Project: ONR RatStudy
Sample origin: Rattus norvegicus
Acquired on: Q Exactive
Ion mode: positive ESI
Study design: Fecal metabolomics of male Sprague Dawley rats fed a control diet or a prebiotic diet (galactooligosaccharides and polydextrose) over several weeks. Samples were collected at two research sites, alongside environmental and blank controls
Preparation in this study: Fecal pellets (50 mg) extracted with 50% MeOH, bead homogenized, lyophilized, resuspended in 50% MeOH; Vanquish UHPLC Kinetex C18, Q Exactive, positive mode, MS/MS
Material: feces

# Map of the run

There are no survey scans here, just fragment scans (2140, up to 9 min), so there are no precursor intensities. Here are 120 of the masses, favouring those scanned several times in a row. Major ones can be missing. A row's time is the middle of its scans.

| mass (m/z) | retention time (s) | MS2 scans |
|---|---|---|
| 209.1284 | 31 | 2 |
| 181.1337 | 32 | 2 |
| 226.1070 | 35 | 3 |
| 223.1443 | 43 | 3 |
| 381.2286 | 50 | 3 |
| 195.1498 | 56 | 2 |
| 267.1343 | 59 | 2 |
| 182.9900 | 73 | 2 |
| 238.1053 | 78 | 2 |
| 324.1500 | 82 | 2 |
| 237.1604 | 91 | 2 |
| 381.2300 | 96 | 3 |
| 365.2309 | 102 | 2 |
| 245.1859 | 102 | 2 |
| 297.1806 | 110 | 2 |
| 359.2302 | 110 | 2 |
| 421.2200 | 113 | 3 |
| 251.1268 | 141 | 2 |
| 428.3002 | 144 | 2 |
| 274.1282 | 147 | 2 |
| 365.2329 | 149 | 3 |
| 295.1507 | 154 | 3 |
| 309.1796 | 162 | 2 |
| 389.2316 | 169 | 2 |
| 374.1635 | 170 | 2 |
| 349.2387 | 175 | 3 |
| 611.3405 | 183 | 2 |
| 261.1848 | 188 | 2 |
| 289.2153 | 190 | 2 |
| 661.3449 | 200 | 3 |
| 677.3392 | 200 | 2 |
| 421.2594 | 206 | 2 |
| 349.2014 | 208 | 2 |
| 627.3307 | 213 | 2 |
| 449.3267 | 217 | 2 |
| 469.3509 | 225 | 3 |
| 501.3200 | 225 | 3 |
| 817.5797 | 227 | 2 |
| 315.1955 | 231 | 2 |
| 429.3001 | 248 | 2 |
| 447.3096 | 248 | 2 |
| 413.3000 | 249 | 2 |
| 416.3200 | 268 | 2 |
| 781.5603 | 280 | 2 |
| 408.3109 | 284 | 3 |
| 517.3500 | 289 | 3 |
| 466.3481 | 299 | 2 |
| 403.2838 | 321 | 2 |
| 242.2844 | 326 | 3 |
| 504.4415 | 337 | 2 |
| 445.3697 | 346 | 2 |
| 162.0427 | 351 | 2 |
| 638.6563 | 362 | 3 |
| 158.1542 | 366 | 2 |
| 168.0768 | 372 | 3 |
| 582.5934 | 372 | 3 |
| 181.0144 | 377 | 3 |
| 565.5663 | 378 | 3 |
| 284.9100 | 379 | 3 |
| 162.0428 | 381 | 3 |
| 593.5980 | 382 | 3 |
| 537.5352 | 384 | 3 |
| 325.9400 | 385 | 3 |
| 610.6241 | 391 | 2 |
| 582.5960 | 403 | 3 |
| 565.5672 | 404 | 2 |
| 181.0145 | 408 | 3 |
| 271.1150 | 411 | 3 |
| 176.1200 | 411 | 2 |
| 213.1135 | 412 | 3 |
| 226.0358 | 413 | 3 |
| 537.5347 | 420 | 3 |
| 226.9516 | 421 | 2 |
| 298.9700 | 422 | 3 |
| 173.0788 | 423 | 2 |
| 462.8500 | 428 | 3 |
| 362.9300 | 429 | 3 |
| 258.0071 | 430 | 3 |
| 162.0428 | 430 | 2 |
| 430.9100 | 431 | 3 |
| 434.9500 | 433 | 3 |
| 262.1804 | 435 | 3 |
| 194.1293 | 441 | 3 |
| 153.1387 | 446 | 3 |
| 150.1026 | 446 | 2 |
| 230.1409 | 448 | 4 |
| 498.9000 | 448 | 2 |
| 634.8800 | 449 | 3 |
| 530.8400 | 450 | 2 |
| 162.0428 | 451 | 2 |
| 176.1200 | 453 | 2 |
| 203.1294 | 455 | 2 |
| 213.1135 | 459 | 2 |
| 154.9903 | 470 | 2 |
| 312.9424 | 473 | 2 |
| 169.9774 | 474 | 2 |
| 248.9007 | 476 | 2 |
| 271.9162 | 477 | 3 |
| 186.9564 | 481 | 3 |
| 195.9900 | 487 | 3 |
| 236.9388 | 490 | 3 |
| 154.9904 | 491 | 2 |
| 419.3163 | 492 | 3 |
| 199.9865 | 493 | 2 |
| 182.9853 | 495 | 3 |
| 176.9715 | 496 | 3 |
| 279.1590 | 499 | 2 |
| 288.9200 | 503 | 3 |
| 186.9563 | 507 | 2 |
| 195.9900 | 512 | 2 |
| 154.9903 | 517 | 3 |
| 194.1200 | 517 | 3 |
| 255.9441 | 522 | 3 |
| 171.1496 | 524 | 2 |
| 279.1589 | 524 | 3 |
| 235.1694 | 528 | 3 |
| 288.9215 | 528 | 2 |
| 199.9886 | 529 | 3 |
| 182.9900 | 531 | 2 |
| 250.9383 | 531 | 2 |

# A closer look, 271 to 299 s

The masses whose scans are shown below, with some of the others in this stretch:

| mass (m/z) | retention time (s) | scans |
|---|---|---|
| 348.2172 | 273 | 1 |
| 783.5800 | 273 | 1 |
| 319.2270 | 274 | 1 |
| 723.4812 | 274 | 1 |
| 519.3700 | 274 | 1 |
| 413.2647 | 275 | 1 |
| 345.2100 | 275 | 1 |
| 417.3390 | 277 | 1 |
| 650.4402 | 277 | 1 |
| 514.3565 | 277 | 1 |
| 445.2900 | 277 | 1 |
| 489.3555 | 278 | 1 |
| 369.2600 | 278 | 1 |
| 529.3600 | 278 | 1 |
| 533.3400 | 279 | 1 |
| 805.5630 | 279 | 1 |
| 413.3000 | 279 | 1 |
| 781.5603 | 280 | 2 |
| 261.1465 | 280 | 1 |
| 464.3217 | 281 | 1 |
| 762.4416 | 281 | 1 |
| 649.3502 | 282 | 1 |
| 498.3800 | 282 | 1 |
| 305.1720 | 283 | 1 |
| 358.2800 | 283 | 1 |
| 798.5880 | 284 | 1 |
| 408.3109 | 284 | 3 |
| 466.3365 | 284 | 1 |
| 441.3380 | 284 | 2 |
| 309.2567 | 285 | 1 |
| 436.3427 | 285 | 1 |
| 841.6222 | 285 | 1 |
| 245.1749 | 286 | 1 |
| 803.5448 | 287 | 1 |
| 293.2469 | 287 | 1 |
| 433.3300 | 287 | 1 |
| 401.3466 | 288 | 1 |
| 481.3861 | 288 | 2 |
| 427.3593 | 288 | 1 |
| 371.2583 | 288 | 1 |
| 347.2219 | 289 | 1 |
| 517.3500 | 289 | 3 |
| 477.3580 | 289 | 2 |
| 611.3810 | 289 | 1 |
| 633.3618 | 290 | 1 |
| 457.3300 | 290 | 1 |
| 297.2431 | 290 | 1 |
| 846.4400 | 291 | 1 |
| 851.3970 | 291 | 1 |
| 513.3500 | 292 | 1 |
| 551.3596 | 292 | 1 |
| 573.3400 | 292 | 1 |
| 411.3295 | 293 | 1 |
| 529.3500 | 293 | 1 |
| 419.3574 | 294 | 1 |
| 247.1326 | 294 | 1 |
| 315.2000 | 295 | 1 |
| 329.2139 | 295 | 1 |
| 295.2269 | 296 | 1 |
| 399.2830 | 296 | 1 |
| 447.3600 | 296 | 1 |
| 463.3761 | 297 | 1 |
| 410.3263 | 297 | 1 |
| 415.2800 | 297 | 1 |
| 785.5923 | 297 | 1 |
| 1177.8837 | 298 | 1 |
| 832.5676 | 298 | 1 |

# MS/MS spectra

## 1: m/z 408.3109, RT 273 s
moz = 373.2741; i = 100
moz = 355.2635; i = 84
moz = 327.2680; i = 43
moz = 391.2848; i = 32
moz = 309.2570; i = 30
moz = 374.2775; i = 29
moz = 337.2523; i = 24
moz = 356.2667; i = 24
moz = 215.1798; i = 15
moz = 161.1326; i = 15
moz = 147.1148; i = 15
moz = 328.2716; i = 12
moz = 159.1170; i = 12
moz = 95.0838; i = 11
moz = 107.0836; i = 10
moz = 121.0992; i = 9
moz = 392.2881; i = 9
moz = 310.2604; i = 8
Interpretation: Tentatively 12-Ketolithocholic acid, CC(CCC(=O)O)C1CCC2C3CCC4CC(O)CCC4(C)C3CC(=O)C12C (C24H38O4, [M+NH4]+). Confidence 0.57. Class: Steroids and steroid derivatives.
Possible structures for C24H38O4 [M+NH4]+ (probability):
  12-Ketolithocholic acid, CC(CCC(=O)O)C1CCC2C3CCC4CC(O)CCC4(C)C3CC(=O)C12C: 0.57
  7beta-Hydroxy-12-oxo-5beta-cholan-24-oic Acid, CC(CCC(=O)O)C1CCC2C3C(O)CC4CCCCC4(C)C3CC(=O)C12C: 0.07
  3a,7k-chenodeoxy-cholic-acid, CC(CCC(=O)O)C1CCC2C3C(=O)CC4CC(O)CCC4(C)C3CCC12C: 0.06
  not listed: 0.30
Assigned peaks:
  391.2848 C24H39O4+ (loss of NH3)
  373.2741 C24H37O3+ (loss of H2O + NH3)
  355.2635 C24H35O2+ (loss of 2 H2O + NH3)
  337.2523 C24H33O+
  327.2680 C23H35O+
  309.2570 C23H33+
  215.1798 C16H23+
  161.1326 C12H17+
  159.1170 C12H15+

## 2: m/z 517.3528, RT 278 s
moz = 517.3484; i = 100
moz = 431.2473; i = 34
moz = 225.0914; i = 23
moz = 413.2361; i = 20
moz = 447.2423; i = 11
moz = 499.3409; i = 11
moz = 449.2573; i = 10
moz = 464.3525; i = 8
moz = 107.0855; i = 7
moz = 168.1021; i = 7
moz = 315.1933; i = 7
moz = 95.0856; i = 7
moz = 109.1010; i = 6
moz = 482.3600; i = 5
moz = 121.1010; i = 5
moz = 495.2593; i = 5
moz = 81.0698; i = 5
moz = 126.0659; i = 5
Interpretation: Likely formula C29H50O6 ([M+Na]+, ion C29H50NaO6+). Confidence 0.93.
Possible structures for C29H50O6 [M+Na]+ (probability):
  28-homobrassinolide, CCC(C(C)C)C(O)C(O)C(C)C1CCC2C3COC(=O)C4CC(O)C(O)CC4(C)C3CCC12C: 0.11
  CC(C(O)C(O)C(C)C(C)(C)C)C1CCC2C3COC(=O)C4CC(O)C(O)CC4(C)C3CCC12C: 0.05
  not listed: 0.84
Assigned peaks:
  517.3484 C29H50NaO6+ precursor
  499.3409 C29H48NaO5+ (loss of H2O)
  464.3525 C28H48O5+•
  315.1933 C18H28NaO3+
  225.0914 C15H13O2+
  121.1010 C9H13+
  109.1010 C8H13+
  107.0855 C8H11+
  95.0856 C7H11+
  81.0698 C6H9+

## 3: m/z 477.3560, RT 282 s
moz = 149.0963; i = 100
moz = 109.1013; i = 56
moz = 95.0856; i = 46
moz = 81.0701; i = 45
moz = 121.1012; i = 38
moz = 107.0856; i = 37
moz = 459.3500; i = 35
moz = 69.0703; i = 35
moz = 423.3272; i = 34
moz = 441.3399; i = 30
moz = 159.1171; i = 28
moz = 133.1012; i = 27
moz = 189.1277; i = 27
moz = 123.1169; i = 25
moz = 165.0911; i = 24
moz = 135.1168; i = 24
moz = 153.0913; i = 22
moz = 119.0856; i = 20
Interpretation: Ion formula probably C29H49O5+. Another ion of the same compound would help confirm this. Confidence 0.70.
Assigned peaks:
  459.3500 C29H47O4+ (loss of H2O)
  423.3272 C29H43O2+ (loss of 3 H2O)
  189.1277 C13H17O+
  165.0911 C10H13O2+
  159.1171 C12H15+
  153.0913 C9H13O2+
  149.0963 C10H13O+
  135.1168 C10H15+
  133.1012 C10H13+
  123.1169 C9H15+
  121.1012 C9H13+
  119.0856 C9H11+
  109.1013 C8H13+
  107.0856 C8H11+
  95.0856 C7H11+
  81.0701 C6H9+
  69.0703 C5H9+

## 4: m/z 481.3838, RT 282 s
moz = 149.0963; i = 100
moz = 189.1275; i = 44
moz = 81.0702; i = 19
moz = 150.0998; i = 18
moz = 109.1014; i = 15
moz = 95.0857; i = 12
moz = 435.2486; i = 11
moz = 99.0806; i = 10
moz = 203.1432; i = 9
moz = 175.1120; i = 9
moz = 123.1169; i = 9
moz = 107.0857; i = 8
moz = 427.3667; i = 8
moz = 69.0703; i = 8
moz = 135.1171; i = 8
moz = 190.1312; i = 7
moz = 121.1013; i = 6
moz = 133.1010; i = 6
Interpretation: Tentative formulas, best first: C24H53N2O7+ 0.11. By mass alone: 135.1171 C10H15+, 133.1010 C10H13+, 123.1169 C9H15+, 121.1013 C9H13+, 109.1014 C8H13+, 107.0857 C8H11+, 95.0857 C7H11+, 81.0702 C6H9+, 69.0703 C5H9+.

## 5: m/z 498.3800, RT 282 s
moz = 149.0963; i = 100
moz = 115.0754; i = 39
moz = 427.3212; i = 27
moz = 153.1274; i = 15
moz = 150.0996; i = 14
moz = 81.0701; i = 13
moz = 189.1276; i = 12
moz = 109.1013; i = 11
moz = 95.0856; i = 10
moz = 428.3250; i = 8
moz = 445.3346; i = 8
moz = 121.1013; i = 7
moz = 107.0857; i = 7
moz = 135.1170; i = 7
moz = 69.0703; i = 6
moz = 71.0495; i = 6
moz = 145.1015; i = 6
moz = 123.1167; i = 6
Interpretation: Tentatively Brassinolide, CC(C)C(C)C(O)C(O)C(C)C1CCC2C3COC(=O)C4CC(O)C(O)CC4(C)C3CCC12C or a related isomer (C28H48O6, [M+NH4]+). Confidence 0.59.
Possible structures for C28H48O6 [M+NH4]+ (probability):
  Brassinolide, CC(C)C(C)C(O)C(O)C(C)C1CCC2C3COC(=O)C4CC(O)C(O)CC4(C)C3CCC12C: 0.35
  not listed: 0.65
Assigned peaks:
  445.3346 C28H45O4+ (loss of 2 H2O + NH3)
  427.3212 C28H43O3+
  189.1276 C13H17O+
  153.1274 C10H17O+
  149.0963 C10H13O+
  145.1015 C11H13+
  135.1170 C10H15+
  123.1167 C9H15+
  121.1013 C9H13+
  115.0754 C6H11O2+
  109.1013 C8H13+
  107.0857 C8H11+
  95.0856 C7H11+
  81.0701 C6H9+
  71.0495 C4H7O+
  69.0703 C5H9+

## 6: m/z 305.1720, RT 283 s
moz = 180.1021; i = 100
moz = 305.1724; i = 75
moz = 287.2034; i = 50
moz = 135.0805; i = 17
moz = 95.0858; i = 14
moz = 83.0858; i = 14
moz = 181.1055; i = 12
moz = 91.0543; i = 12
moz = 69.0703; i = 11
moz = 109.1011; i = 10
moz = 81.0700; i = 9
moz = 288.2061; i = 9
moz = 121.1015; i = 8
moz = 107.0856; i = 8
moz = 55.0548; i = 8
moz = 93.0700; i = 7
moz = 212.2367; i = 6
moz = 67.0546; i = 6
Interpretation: By mass alone: 121.1015 C9H13+, 109.1011 C8H13+, 107.0856 C8H11+, 95.0858 C7H11+, 93.0700 C7H9+, 91.0543 C7H7+, 83.0858 C6H11+, 81.0700 C6H9+, 69.0703 C5H9+, 67.0546 C5H7+, 55.0548 C4H7+.

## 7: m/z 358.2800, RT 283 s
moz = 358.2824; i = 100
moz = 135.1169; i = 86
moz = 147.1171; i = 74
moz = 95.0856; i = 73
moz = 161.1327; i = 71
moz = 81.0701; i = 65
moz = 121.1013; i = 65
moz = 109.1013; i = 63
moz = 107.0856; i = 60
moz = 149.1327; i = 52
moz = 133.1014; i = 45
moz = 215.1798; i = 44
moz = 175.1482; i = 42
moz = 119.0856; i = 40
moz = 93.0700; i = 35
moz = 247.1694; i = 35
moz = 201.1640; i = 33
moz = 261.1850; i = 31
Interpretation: By mass alone: 149.1327 C11H17+, 147.1171 C11H15+, 135.1169 C10H15+, 133.1014 C10H13+, 121.1013 C9H13+, 119.0856 C9H11+, 109.1013 C8H13+, 107.0856 C8H11+, 95.0856 C7H11+, 93.0700 C7H9+, 81.0701 C6H9+.

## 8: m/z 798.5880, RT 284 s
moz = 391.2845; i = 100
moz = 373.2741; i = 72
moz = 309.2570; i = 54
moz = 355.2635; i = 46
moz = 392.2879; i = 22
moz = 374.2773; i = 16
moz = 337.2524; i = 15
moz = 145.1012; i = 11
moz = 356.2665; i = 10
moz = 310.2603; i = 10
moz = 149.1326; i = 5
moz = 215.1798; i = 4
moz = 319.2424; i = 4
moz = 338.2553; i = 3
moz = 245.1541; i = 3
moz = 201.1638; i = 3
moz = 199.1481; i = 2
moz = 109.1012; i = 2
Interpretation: Comes out with scan 1, and the two masses fit one molecule, C24H38O4, as [M+NH4]+ there and [2M+NH4]+ here. [2M+NH4]+ of C24H38O4; probably 12-Ketolithocholic acid, CC(CCC(=O)O)C1CCC2C3CCC4CC(O)CCC4(C)C3CC(=O)C12C or a near isomer. Confidence 0.77. Class: Steroids and steroid derivatives. Another ion of the same compound would help confirm this.
Assigned peaks:
  391.2845 C24H39O4+
  373.2741 C24H37O3+
  355.2635 C24H35O2+
  337.2524 C24H33O+
  309.2570 C23H33+
  215.1798 C16H23+
  149.1326 C11H17+
  145.1012 C11H13+

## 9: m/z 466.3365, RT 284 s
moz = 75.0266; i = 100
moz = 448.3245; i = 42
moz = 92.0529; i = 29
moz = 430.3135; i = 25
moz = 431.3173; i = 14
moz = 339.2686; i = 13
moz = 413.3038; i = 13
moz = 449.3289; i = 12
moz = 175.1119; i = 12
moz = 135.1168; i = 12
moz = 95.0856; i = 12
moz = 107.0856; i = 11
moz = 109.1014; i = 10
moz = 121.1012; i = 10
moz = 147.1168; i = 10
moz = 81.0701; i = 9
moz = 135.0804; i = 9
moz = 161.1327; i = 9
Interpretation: Likely formula C27H47NO3S ([M+H]+, ion C27H48NO3S+). Confidence 0.82. Class: Steroids and steroid derivatives.
Possible structures for C27H47NO3S [M+H]+ (probability):
  CSCCNC(=O)CCC(C)C1CCC2C3CCC4CC(O)CCC4(C)C3CC(O)C12C: 0.16
  CSCCNC(=O)CCC(C)C1CCC2C3C(O)CC4CC(O)CCC4(C)C3CCC12C: 0.11
  CSCCNC(=O)CCC(C)C1CCC2C3CC(O)C4CC(O)CCC4(C)C3CCC12C (in silico): 0.03
  not listed: 0.70
Assigned peaks:
  448.3245 C27H46NO2S+ (loss of H2O)
  430.3135 C27H44NOS+ (loss of 2 H2O)
  339.2686 C24H35O+
  175.1119 C12H15O+
  161.1327 C12H17+
  147.1168 C11H15+
  135.1168 C10H15+
  135.0804 C9H11O+
  121.1012 C9H13+
  109.1014 C8H13+
  107.0856 C8H11+
  95.0856 C7H11+
  92.0529 C3H10NS+
  81.0701 C6H9+
  75.0266 C3H7S+

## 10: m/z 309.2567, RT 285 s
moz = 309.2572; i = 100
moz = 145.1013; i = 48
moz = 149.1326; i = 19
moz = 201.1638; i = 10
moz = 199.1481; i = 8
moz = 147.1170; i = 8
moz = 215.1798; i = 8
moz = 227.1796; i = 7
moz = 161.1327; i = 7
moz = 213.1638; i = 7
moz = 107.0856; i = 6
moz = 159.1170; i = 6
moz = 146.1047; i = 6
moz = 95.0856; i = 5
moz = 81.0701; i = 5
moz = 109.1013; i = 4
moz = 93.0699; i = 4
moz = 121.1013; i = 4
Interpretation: Ion formula probably C23H33+. May be an in-source fragment. Confidence 0.88.
Assigned peaks:
  309.2572 C23H33+ precursor
  227.1796 C17H23+ (loss of C6H10)
  215.1798 C16H23+ (loss of C7H10)
  213.1638 C16H21+ (loss of C7H12)
  201.1638 C15H21+
  199.1481 C15H19+
  161.1327 C12H17+
  159.1170 C12H15+
  149.1326 C11H17+
  147.1170 C11H15+
  145.1013 C11H13+
  121.1013 C9H13+
  109.1013 C8H13+
  107.0856 C8H11+
  95.0856 C7H11+
  93.0699 C7H9+
  81.0701 C6H9+

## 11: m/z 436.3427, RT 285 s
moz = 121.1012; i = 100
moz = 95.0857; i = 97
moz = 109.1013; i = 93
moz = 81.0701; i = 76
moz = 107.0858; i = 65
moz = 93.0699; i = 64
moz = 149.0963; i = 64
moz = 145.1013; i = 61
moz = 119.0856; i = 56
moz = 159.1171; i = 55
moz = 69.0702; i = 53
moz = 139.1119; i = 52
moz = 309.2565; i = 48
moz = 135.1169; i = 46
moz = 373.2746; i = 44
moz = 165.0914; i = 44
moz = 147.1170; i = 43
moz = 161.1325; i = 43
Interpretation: Likely formula C26H42O4 ([M+NH4]+, ion C26H46NO4+). This scan alone may not settle the call. Confidence 0.88.
Possible structures for C26H42O4 [M+NH4]+ (probability):
  CCOC(=O)CCC(C)C1CCC2C3CCC4CC(O)CCC4(C)C3CC(=O)C12C (in silico): 0.06
  CC(=O)OC1CCC2(C)C(CCC3C2CCC2(C)C(C(C)CCC(=O)O)CCC32)C1: 0.05
  COC(=O)CCC(C)C1CCC2C3CCC4CC(OC)CCC4(C)C3CC(=O)C12C: 0.04
  CC=C1C(O)C2C(CCC3(C)C(C(C)CCC(=O)O)CCC23)C2(C)CCC(O)CC12: 0.03
  not listed: 0.82
Assigned peaks:
  373.2746 C24H37O3+
  309.2565 C23H33+
  165.0914 C10H13O2+
  161.1325 C12H17+
  159.1171 C12H15+
  149.0963 C10H13O+
  147.1170 C11H15+
  145.1013 C11H13+
  139.1119 C9H15O+
  135.1169 C10H15+
  121.1012 C9H13+
  119.0856 C9H11+
  109.1013 C8H13+
  107.0858 C8H11+
  95.0857 C7H11+
  93.0699 C7H9+
  81.0701 C6H9+
  69.0702 C5H9+

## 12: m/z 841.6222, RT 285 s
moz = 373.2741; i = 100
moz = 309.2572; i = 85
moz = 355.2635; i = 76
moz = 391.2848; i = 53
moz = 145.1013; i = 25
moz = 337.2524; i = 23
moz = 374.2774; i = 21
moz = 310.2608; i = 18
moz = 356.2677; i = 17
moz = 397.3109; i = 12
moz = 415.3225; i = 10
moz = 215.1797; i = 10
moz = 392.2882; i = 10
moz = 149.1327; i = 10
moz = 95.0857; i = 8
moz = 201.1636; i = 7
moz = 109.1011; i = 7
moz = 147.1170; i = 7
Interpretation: By mass alone: 149.1327 C11H17+, 147.1170 C11H15+, 145.1013 C11H13+, 109.1011 C8H13+, 95.0857 C7H11+.

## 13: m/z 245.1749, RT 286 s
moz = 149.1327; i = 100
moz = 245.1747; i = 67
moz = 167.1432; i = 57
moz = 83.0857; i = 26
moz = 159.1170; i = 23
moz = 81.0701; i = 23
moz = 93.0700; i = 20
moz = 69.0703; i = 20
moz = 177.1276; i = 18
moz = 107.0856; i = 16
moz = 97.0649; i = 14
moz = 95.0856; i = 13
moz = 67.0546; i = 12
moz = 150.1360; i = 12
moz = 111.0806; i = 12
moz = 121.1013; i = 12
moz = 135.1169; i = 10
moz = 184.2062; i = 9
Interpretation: Level 3: related to the [M+H]+ ion of Dodecanedioic acid, O=C(O)CCCCCCCCCCC(=O)O, with +CH2 (+14.0157 Da). Formula C13H24O4, [M+H]+. Probably one more CH2 (methylated form or homolog); the site is not known.
Assigned peaks:
  245.1747 C13H25O4+ precursor
  177.1276 C12H17O+
  167.1432 C11H19O+ (loss of C2H6O3)
  159.1170 C12H15+
  149.1327 C11H17+
  135.1169 C10H15+
  121.1013 C9H13+
  111.0806 C7H11O+
  107.0856 C8H11+
  97.0649 C6H9O+
  95.0856 C7H11+
  93.0700 C7H9+
  83.0857 C6H11+
  81.0701 C6H9+
  69.0703 C5H9+
  67.0546 C5H7+

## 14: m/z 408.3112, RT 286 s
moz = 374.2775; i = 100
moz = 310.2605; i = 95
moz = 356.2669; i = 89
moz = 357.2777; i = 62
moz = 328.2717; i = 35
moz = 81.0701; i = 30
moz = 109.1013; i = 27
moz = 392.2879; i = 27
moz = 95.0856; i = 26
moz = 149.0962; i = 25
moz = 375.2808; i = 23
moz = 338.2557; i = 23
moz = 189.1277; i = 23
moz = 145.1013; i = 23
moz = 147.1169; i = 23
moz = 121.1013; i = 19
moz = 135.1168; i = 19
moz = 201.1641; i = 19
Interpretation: Elutes with scan 8, and together they fit one molecule, C24H38O4, as [2M+NH4]+ there and [M+NH4]+ here. That would make the ion C24H42NO4+.

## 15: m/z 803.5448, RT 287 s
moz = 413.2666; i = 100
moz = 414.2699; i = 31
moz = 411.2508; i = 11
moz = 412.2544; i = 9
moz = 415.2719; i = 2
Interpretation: Comes out with scan 8, and the two masses fit one molecule, C24H38O4, as [2M+NH4]+ there and [2M+Na]+ here. The ion is then C48H76NaO8+.

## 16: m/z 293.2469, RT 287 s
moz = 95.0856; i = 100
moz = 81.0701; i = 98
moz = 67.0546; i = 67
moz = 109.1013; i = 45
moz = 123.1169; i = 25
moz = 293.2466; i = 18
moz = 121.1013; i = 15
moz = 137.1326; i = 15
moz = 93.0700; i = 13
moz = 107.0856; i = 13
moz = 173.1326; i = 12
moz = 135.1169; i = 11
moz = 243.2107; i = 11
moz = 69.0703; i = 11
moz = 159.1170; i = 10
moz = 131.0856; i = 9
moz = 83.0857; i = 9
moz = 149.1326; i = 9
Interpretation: Ion formula C19H33O2+; adduct and structure open. Confidence 1.00. Class: Fatty Acyls.
Assigned peaks:
  293.2466 C19H33O2+ precursor
  243.2107 C18H27+
  159.1170 C12H15+
  149.1326 C11H17+
  137.1326 C10H17+
  135.1169 C10H15+
  131.0856 C10H11+
  123.1169 C9H15+
  121.1013 C9H13+
  109.1013 C8H13+
  107.0856 C8H11+
  95.0856 C7H11+
  93.0700 C7H9+
  83.0857 C6H11+
  81.0701 C6H9+
  69.0703 C5H9+
  67.0546 C5H7+

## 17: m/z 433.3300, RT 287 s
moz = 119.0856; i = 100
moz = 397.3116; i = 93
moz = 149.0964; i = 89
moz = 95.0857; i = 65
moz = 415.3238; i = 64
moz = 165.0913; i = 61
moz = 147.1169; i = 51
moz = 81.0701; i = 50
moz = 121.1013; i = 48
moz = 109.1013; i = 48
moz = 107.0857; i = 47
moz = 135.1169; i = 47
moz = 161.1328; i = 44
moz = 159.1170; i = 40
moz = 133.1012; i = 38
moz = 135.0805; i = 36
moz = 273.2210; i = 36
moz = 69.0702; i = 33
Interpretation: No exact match. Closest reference: Deoxycholic acid, CC(CCC(=O)O)C1CCC2C3CCC4CC(O)CCC4(C)C3CC(O)C12C ([M+H-H2O]+ 375.2894), shifted by +58.0419 (+C3H6O). Ion formula C27H45O4+. Treat the relationship as a lead only.
Assigned peaks:
  415.3238 C27H43O3+ (loss of H2O)
  397.3116 C27H41O2+ (loss of 2 H2O)
  273.2210 C19H29O+
  161.1328 C12H17+
  159.1170 C12H15+
  149.0964 C10H13O+
  147.1169 C11H15+
  135.1169 C10H15+
  133.1012 C10H13+
  121.1013 C9H13+
  119.0856 C9H11+
  109.1013 C8H13+
  107.0857 C8H11+
  95.0857 C7H11+
  81.0701 C6H9+
  69.0702 C5H9+

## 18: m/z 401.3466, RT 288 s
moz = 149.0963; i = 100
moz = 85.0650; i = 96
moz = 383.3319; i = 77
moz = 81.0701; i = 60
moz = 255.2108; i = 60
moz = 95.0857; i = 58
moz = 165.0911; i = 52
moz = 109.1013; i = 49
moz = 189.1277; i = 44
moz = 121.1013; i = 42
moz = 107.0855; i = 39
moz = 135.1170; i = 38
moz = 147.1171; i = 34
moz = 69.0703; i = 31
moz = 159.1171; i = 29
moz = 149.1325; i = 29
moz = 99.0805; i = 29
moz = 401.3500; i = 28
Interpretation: By mass alone: 159.1171 C12H15+, 149.1325 C11H17+, 147.1171 C11H15+, 135.1170 C10H15+, 121.1013 C9H13+, 109.1013 C8H13+, 107.0855 C8H11+, 95.0857 C7H11+, 81.0701 C6H9+, 69.0703 C5H9+.

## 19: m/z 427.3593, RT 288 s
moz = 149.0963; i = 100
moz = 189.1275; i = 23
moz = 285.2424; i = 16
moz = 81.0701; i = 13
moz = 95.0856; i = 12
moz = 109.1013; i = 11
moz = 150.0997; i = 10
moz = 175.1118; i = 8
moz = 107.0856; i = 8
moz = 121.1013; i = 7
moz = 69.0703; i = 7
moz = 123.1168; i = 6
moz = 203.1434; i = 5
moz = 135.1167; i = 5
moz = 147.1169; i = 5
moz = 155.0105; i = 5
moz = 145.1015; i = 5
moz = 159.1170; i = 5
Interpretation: Likely formula C29H46O2 ([M+H]+, ion C29H47O2+). Confidence 0.81. Class: Prenol lipids.
Possible structures for C29H46O2 [M+H]+ (probability):
  CC(C)=CCCC(C)=CCCC(C)CCCC1(C)CCc2c(C)c(O)c(C)c(C)c2O1: 0.14
  CC(=CCCC1(C)CCc2c(C)cc(C)c(C)c2O1)CCC=C(C)CCCC(C)CO (in silico): 0.09
  not listed: 0.77
Assigned peaks:
  203.1434 C14H19O+
  189.1275 C13H17O+
  175.1118 C12H15O+
  159.1170 C12H15+
  149.0963 C10H13O+
  147.1169 C11H15+
  145.1015 C11H13+
  135.1167 C10H15+
  123.1168 C9H15+
  121.1013 C9H13+
  109.1013 C8H13+
  107.0856 C8H11+
  95.0856 C7H11+
  81.0701 C6H9+
  69.0703 C5H9+

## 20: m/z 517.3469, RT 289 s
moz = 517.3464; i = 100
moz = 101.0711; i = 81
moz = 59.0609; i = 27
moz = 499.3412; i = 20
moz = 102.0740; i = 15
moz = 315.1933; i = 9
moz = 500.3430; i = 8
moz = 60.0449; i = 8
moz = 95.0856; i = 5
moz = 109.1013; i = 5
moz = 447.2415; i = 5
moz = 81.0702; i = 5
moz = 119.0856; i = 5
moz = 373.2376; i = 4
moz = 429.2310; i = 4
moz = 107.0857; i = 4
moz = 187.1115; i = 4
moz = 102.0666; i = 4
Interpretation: Ion formula probably C29H50NaO6+. This scan alone may not settle the call.

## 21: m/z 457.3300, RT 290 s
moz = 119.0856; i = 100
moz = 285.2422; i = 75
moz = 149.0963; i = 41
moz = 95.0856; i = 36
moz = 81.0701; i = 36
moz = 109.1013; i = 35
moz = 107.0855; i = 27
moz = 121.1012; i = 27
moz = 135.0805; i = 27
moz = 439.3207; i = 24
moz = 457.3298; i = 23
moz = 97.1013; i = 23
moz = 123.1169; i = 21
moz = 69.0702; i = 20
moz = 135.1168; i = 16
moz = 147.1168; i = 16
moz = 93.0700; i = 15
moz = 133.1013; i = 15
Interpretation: Ion formula probably C29H45O4+. This scan alone may not settle the call. Confidence 0.71.
Assigned peaks:
  457.3298 C29H45O4+ precursor
  439.3207 C29H43O3+ (loss of H2O)
  285.2422 C17H33O3+
  149.0963 C10H13O+
  147.1168 C11H15+
  135.1168 C10H15+
  135.0805 C9H11O+
  133.1013 C10H13+
  123.1169 C9H15+
  121.1012 C9H13+
  119.0856 C9H11+
  109.1013 C8H13+
  107.0855 C8H11+
  97.1013 C7H13+
  95.0856 C7H11+
  93.0700 C7H9+
  81.0701 C6H9+
  69.0702 C5H9+

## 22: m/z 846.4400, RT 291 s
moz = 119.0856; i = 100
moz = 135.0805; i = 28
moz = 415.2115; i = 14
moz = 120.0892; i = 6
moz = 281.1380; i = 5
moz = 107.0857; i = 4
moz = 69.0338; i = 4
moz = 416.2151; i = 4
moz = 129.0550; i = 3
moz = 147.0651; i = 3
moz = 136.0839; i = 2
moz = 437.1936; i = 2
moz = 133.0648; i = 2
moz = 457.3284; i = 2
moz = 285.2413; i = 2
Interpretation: Ion formula probably C48H64NO12+. Another ion of the same compound would help confirm this. Confidence 0.71.
Assigned peaks:
  415.2115 C24H31O6+
  281.1380 C15H21O5+
  135.0805 C9H11O+
  119.0856 C9H11+

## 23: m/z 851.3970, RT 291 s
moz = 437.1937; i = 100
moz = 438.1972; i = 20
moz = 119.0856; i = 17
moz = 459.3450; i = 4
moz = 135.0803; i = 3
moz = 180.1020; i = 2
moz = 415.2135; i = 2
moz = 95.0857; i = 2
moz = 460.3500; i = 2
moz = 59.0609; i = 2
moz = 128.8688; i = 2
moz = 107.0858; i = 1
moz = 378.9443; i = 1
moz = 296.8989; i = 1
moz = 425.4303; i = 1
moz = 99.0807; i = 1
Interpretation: Ion formula probably C48H60NaO12+. Confidence 0.73.
Assigned peaks:
  119.0856 C9H11+

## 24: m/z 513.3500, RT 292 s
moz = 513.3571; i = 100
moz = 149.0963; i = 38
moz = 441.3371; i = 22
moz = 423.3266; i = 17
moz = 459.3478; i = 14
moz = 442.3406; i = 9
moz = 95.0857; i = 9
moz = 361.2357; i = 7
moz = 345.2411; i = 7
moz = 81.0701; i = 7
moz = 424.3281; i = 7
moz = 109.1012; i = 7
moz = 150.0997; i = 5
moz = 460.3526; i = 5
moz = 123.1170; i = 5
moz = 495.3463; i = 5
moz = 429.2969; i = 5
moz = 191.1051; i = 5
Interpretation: By mass alone: 123.1170 C9H15+, 109.1012 C8H13+, 95.0857 C7H11+, 81.0701 C6H9+.

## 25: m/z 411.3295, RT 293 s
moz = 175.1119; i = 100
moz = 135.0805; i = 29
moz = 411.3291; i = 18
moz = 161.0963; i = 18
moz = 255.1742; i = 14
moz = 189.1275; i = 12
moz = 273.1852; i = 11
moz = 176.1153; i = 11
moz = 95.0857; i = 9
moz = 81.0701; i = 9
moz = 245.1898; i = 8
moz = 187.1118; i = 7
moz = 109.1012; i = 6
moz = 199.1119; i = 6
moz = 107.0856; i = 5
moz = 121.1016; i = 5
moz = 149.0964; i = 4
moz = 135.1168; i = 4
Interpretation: By mass alone: 109.1012 C8H13+, 107.0856 C8H11+, 95.0857 C7H11+, 81.0701 C6H9+.

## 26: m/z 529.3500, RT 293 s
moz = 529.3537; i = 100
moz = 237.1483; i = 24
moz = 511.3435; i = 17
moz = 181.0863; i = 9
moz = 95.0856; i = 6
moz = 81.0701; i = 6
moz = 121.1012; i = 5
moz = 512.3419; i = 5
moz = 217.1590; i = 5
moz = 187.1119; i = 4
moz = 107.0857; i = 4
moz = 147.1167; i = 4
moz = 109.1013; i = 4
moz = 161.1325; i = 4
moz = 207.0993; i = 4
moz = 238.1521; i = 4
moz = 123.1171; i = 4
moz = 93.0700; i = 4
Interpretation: Likely formula C30H50O6 ([M+Na]+, ion C30H50NaO6+). Confidence 0.91.
Possible structures for C30H50O6 [M+Na]+ (probability):
  CC(C)=CCCC(C)(O)C1CCC(C)(C2CCC(C3(C)CCC(C4(C)C=CC(C(C)(C)O)O4)O3)O2)O1 (in silico): 0.06
  C=C(C)C1CCC(C)(C2CCC3(C)OC(C(=C)CCC(O)C4(C)CCC(C(C)(C)O)O4)CCC3O2)O1: 0.05
  C=C(C)C1CCC(C)(C2CCC3(C)OC(C(C)=CCC4OC(C(C)(C)O)CCC4(C)O)CCC3O2)O1: 0.03
  not listed: 0.86
Assigned peaks:
  529.3537 C30H50NaO6+ precursor
  237.1483 C14H21O3+
  217.1590 C15H21O+
  207.0993 C10H16NaO3+
  187.1119 C13H15O+
  181.0863 C10H13O3+
  161.1325 C12H17+
  147.1167 C11H15+
  123.1171 C9H15+
  121.1012 C9H13+
  109.1013 C8H13+
  107.0857 C8H11+
  95.0856 C7H11+
  93.0700 C7H9+
  81.0701 C6H9+

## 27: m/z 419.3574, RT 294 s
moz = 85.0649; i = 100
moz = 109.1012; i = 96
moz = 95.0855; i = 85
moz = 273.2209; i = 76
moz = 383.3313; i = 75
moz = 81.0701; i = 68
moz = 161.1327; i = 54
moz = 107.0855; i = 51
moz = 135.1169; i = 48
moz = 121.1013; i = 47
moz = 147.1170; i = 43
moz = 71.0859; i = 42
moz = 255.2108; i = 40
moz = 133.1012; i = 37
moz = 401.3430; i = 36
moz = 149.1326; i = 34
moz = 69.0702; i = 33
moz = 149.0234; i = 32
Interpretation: By mass alone: 161.1327 C12H17+, 149.1326 C11H17+, 147.1170 C11H15+, 135.1169 C10H15+, 133.1012 C10H13+, 121.1013 C9H13+, 109.1012 C8H13+, 107.0855 C8H11+, 95.0855 C7H11+, 81.0701 C6H9+, 71.0859 C5H11+, 69.0702 C5H9+.

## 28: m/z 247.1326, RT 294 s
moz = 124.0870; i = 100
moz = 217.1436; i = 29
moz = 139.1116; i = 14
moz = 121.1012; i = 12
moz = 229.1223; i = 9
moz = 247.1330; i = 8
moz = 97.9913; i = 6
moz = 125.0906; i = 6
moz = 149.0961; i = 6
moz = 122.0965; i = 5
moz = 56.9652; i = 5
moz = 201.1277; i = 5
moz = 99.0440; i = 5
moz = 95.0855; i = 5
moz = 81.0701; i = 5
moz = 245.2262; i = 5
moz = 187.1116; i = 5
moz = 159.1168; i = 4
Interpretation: Ion formula C15H19O3+; adduct and structure open.

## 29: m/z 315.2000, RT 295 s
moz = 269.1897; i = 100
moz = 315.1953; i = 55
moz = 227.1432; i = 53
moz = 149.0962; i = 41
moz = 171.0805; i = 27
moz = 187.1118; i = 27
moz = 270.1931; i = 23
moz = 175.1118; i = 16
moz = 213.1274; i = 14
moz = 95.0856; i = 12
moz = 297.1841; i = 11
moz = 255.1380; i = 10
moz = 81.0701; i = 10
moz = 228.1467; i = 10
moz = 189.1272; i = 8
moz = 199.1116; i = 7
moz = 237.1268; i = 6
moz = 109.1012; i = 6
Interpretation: Probably not a sample metabolite as such: calcium adduct ion, CaC16H34NCl+. Confidence 0.51.

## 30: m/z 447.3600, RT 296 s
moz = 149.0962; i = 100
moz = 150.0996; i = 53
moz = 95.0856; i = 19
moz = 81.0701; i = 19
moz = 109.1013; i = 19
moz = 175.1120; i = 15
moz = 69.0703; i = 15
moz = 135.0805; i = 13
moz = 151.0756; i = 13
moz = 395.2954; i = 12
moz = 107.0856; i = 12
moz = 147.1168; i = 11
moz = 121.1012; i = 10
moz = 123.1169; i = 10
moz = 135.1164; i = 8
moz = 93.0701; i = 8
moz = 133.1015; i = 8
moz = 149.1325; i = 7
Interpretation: Tentative formulas, best first: C27H47N2O3+ 0.19. By mass alone: 149.1325 C11H17+, 147.1168 C11H15+, 135.1164 C10H15+, 133.1015 C10H13+, 123.1169 C9H15+, 121.1012 C9H13+, 109.1013 C8H13+, 107.0856 C8H11+, 95.0856 C7H11+, 93.0701 C7H9+, 81.0701 C6H9+, 69.0703 C5H9+.

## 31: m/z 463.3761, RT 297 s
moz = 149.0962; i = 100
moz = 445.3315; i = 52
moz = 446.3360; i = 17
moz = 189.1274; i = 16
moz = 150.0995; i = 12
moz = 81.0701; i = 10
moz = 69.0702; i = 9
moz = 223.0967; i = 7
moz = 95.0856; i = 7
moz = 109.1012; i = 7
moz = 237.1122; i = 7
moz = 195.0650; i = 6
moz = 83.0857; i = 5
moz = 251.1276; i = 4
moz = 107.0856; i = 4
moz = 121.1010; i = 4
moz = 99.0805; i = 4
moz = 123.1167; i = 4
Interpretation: Likely formula C29H50O4 ([M+H]+, ion C29H51O4+). Confidence 0.89. Class: Prenol lipids.
Assigned peaks:
  251.1276 C14H19O4+
  237.1122 C13H17O4+
  223.0967 C12H15O4+
  195.0650 C10H11O4+
  189.1274 C13H17O+
  149.0962 C10H13O+
  109.1012 C8H13+
  107.0856 C8H11+
  95.0856 C7H11+
  83.0857 C6H11+
  81.0701 C6H9+
  69.0702 C5H9+

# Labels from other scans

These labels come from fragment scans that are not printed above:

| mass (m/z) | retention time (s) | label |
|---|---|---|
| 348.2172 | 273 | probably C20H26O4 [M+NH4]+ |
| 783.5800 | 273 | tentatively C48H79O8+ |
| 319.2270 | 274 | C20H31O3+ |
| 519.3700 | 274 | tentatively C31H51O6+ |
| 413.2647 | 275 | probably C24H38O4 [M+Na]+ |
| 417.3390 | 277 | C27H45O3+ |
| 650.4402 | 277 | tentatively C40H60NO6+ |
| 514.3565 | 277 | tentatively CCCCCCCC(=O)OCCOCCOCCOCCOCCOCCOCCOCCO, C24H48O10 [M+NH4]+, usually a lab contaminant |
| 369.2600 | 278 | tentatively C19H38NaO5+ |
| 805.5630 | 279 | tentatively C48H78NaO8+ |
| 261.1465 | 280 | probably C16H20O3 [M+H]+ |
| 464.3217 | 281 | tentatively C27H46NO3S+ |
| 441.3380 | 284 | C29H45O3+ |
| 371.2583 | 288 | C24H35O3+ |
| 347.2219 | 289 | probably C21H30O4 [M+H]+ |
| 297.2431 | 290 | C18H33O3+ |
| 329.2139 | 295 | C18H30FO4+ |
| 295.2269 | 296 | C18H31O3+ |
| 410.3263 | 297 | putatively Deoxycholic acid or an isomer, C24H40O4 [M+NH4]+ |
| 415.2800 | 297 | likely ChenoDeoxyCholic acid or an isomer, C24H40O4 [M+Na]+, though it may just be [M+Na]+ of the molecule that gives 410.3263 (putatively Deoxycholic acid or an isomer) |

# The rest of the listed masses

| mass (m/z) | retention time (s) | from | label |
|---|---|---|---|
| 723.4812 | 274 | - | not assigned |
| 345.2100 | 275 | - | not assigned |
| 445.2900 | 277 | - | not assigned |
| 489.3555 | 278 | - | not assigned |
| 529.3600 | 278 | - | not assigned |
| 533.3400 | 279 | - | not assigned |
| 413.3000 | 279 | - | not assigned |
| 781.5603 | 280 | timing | probably [2M+H]+ of the molecule that gives 798.5880 (likely 12-Ketolithocholic acid or an isomer) |
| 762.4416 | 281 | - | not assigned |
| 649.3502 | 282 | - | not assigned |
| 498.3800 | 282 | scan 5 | tentatively Brassinolide or an isomer, C28H48O6 [M+NH4]+ |
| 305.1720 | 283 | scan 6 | not assigned |
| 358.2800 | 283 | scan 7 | not assigned |
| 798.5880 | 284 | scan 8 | likely 12-Ketolithocholic acid or an isomer, C24H38O4 [2M+NH4]+ |
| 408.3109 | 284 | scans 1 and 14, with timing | probably [M+NH4]+ of the molecule that gives 798.5880 (likely 12-Ketolithocholic acid or an isomer) |
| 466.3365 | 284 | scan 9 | probably C27H47NO3S [M+H]+ |
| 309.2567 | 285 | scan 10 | tentatively C23H33+ |
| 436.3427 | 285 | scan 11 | probably C26H42O4 [M+NH4]+ |
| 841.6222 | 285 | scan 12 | not assigned |
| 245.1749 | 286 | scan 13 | probably C13H24O4 [M+H]+ |
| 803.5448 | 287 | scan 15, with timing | probably [2M+Na]+ of the molecule that gives 798.5880 (likely 12-Ketolithocholic acid or an isomer) |
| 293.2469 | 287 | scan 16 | C19H33O2+ |
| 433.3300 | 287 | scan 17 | C27H45O4+ |
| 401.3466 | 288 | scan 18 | not assigned |
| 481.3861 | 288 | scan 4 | not assigned |
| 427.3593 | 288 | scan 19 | probably C29H46O2 [M+H]+ |
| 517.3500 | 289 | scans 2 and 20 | probably C29H50O6 [M+Na]+ |
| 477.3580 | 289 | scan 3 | tentatively C29H49O5+ |
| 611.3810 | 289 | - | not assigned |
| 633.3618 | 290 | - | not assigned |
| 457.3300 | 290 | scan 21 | tentatively C29H45O4+ |
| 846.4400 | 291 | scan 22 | tentatively C48H64NO12+ |
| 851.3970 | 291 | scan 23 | tentatively C48H60NaO12+ |
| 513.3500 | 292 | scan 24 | not assigned |
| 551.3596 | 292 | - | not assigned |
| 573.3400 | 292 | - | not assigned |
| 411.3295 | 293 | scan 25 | not assigned |
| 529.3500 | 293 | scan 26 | probably C30H50O6 [M+Na]+ |
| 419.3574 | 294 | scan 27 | not assigned |
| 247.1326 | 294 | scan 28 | probably C15H19O3+ |
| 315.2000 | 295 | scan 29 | probably a calcium adduct ion |
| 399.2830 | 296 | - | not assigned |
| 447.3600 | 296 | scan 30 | not assigned |
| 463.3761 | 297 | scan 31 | probably C29H50O4 [M+H]+ |
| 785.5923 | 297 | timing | probably [2M+H]+ of the molecule that gives 410.3263 (putatively Deoxycholic acid or an isomer) |
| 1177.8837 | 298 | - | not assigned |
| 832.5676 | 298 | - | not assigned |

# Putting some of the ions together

- At 284 s, 4 masses probably come from one molecule, likely 12-Ketolithocholic acid or an isomer (C24H38O4): 798.5880 [2M+NH4]+, 408.3109 [M+NH4]+, 781.5603 [2M+H]+ and 803.5448 [2M+Na]+.
- At 297 s, 2 masses probably come from one molecule, putatively Deoxycholic acid or an isomer (C24H40O4): 410.3263 [M+NH4]+ and 785.5923 [2M+H]+.